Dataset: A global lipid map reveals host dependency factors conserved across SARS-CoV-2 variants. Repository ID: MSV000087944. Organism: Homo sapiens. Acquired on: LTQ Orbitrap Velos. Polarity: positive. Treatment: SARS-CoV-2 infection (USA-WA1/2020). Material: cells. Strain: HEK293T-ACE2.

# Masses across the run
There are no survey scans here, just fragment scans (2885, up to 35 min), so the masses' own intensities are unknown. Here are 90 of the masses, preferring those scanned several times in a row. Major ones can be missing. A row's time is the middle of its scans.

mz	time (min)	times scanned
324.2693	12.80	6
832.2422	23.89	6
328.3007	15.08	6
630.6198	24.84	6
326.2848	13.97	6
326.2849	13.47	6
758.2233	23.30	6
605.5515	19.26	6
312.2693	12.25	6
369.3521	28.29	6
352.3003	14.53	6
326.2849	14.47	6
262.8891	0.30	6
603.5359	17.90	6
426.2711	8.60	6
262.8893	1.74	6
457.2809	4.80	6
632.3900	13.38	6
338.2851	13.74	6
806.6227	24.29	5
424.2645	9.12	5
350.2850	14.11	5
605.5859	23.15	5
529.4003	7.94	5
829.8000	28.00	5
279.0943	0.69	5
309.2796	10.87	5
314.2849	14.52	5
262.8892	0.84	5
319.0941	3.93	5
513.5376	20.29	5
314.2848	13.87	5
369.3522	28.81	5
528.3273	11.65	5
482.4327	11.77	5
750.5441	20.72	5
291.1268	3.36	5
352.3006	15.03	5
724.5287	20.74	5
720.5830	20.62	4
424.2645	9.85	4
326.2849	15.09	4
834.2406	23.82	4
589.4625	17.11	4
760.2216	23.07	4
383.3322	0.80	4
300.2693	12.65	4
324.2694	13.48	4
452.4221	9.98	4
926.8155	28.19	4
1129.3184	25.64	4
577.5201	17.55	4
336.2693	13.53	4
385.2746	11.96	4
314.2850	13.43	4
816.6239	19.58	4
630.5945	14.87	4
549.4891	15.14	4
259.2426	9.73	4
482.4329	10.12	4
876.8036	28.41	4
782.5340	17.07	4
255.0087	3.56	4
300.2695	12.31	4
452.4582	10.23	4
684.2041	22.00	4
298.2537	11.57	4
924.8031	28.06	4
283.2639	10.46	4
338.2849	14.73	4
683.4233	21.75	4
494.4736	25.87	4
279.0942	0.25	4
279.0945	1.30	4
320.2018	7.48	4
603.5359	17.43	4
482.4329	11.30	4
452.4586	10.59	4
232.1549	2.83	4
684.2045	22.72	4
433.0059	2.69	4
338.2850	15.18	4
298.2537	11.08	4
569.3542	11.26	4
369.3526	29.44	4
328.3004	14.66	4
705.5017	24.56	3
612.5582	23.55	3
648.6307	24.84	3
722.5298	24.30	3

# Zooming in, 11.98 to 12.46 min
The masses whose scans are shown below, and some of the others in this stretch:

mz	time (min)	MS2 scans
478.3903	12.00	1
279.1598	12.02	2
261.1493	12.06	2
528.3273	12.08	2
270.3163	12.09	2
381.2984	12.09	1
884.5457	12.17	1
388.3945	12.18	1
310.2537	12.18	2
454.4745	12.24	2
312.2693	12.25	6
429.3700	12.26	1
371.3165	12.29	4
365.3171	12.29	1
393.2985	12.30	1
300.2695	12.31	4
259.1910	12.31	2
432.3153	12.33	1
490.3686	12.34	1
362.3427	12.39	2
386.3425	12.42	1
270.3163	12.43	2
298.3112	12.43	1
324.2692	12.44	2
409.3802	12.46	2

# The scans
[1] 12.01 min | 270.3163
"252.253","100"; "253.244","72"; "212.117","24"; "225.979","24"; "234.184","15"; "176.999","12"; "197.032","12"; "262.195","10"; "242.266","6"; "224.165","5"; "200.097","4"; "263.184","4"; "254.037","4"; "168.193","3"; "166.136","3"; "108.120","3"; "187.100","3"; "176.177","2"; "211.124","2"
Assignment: Ion formula probably C18H40N+. Much of the strong signal is not assigned to this ion.

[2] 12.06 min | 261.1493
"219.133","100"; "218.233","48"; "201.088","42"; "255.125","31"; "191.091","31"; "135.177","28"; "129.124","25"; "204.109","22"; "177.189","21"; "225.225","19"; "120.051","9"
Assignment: Ion formula probably C16H21O3+. A better scan would help confirm this. Much of the strong signal is not assigned to this ion.

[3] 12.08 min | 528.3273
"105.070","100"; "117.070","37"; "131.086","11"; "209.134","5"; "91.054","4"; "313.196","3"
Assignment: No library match. Tentative formulas, best first: C38H42NO+, score 0.75. Top candidate: [M+H]+ of C38H41NO. Low-mass fragments fit 131.086 C10H11+, 117.070 C9H9+, 105.070 C8H9+.

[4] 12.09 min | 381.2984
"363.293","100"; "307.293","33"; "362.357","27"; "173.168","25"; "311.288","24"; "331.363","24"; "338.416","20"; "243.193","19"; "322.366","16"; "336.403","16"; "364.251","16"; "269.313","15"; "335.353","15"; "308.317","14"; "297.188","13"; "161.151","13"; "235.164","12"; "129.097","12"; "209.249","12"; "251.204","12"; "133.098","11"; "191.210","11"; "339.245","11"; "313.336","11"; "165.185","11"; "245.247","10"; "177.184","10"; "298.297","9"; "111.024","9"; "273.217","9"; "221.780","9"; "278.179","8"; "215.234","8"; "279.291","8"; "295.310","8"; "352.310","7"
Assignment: Composition C21H42NaO4+; not identified further. Another ion of the same compound would help confirm this. Much of the strong signal is not assigned to this ion.

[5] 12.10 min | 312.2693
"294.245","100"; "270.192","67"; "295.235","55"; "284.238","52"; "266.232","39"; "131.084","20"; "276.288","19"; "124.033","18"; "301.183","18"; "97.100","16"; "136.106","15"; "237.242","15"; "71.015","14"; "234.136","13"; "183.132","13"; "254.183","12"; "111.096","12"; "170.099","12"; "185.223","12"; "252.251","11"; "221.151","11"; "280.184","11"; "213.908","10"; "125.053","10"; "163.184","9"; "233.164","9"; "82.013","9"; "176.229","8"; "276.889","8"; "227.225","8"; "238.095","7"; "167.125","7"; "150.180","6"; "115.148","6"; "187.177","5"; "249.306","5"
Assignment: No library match. Formula: undetermined. Precursor loses C2H4 to 284.238. Low-mass fragments fit 115.148 C8H19+.

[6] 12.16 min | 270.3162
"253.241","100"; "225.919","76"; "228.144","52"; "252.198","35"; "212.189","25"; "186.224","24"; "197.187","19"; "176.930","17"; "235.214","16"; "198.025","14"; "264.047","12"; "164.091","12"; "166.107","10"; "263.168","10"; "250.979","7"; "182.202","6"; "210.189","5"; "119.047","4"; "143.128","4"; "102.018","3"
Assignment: Ion formula probably C18H40N+. Much of the strong signal is not assigned to this ion.

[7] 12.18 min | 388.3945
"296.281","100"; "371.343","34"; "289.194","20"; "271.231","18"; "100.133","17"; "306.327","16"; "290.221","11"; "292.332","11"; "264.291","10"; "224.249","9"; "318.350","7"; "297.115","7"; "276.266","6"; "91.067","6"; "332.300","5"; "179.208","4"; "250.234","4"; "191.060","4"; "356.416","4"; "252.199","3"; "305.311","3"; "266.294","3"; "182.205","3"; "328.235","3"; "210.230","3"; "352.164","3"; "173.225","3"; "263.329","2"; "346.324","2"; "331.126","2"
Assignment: Ion formula probably C27H50N+. Much of the strong signal is not assigned to this ion.

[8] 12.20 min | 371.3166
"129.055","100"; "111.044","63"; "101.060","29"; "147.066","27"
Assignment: Likely Di(2-ethylhexyl) adipate, CCCCC(CC)COC(=O)CCCCC(=O)OCC(CC)CCCC (C22H42O4, [M+H]+).
Ranked candidates for C22H42O4 [M+H]+: Di(2-ethylhexyl) adipate, CCCCC(CC)COC(=O)CCCCC(=O)OCC(CC)CCCC 0.76; Dioctyl adipate, CCCCCCCCOC(=O)CCCCC(=O)OCCCCCCCC 0.07; other 0.17

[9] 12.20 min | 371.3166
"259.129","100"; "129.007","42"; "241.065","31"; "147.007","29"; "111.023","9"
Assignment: Composition C22H43O4+; not identified further. A better scan would help confirm this. Much of the strong signal is not assigned to this ion.

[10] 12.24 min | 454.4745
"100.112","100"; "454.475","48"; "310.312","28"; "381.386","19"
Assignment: Composition C28H60N3O+; not identified further.

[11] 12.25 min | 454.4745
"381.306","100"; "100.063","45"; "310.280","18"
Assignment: Composition C28H60N3O+; not identified further. A better scan would help confirm this. Much of the strong signal is not assigned to this ion.

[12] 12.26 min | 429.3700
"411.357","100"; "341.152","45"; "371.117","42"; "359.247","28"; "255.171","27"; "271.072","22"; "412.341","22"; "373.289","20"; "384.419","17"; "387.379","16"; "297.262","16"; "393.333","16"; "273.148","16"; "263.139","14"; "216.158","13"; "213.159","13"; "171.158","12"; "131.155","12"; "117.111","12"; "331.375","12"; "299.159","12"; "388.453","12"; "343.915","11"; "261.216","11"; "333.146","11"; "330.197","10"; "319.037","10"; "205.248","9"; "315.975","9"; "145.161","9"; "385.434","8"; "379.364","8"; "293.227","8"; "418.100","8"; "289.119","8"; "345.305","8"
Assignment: Ion formula probably C24H49N2O4+. Much of the strong signal is not assigned to this ion.

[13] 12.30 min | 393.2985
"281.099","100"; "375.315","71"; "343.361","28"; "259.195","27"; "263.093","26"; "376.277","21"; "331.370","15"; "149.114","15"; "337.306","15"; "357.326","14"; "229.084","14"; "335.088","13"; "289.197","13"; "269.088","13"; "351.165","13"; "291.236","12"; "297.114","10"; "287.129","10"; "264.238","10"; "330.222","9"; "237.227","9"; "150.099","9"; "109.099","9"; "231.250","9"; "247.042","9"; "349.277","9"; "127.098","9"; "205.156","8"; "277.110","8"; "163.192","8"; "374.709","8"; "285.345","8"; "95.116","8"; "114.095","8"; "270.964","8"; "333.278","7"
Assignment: Ion formula probably C22H42NaO4+. Another ion of the same compound would help confirm this. Much of the strong signal is not assigned to this ion.

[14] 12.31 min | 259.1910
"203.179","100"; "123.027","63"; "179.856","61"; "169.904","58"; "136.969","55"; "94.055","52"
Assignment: Composition C14H27O4+; not identified further. A better scan would help confirm this.

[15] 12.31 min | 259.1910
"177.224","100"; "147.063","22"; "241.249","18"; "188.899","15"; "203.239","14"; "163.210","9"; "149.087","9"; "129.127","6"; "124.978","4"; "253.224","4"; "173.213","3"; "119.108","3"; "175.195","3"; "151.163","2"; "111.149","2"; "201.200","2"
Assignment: Ion formula probably C14H27O4+. A better scan would help confirm this. Much of the strong signal is not assigned to this ion.

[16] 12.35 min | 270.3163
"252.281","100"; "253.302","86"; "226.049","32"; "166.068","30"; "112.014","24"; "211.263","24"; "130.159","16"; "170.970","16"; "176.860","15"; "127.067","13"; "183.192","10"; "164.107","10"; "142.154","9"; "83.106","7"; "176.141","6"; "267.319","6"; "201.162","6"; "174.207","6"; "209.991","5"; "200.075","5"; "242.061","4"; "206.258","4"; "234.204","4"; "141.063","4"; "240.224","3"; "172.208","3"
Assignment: Composition C18H40N+; not identified further. Much of the strong signal is not assigned to this ion.

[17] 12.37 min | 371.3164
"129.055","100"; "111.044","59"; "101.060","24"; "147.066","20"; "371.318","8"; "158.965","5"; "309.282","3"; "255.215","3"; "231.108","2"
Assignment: Likely Di(2-ethylhexyl) adipate, CCCCC(CC)COC(=O)CCCCC(=O)OCC(CC)CCCC (C22H42O4, [M+H]+).
Ranked candidates for C22H42O4 [M+H]+: Di(2-ethylhexyl) adipate, CCCCC(CC)COC(=O)CCCCC(=O)OCC(CC)CCCC 0.75; Dioctyl adipate, CCCCCCCCOC(=O)CCCCC(=O)OCCCCCCCC 0.07; other 0.18

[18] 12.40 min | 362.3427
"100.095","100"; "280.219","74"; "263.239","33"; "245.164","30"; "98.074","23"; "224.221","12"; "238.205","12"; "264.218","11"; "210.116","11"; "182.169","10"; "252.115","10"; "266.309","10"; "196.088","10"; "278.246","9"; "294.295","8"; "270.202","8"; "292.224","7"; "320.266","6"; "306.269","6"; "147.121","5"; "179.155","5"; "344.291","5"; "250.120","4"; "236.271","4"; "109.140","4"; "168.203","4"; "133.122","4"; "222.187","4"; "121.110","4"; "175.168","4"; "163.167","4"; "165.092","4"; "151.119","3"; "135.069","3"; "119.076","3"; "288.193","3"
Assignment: Ion formula probably C24H44NO+. Much of the strong signal is not assigned to this ion.

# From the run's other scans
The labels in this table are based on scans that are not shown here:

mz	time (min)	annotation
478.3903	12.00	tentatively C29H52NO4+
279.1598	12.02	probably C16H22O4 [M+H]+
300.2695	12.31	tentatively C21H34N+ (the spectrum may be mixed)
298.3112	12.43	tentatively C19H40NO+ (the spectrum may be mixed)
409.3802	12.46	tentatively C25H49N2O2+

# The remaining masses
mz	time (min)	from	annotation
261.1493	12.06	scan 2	tentatively C16H21O3+ (the spectrum may be mixed)
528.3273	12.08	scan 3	unassigned
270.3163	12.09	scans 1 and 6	tentatively C18H40N+ (the spectrum may be mixed)
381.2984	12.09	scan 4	probably C21H42NaO4+ (the spectrum may be mixed)
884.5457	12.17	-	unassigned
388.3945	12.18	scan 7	tentatively C27H50N+ (the spectrum may be mixed)
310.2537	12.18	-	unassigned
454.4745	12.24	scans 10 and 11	C28H60N3O+
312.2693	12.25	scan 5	unassigned
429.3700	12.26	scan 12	tentatively C24H49N2O4+ (the spectrum may be mixed)
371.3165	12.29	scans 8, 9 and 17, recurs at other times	likely Di(2-ethylhexyl) adipate, C22H42O4 [M+H]+, usually a lab contaminant (perhaps background, or a peak's tail)
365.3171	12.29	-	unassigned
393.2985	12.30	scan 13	tentatively C22H42NaO4+ (the spectrum may be mixed)
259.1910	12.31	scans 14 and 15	probably C14H27O4+
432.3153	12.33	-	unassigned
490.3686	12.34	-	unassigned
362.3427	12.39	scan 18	tentatively C24H44NO+ (the spectrum may be mixed)
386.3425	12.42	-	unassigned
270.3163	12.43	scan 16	probably C18H40N+ (the spectrum may be mixed)
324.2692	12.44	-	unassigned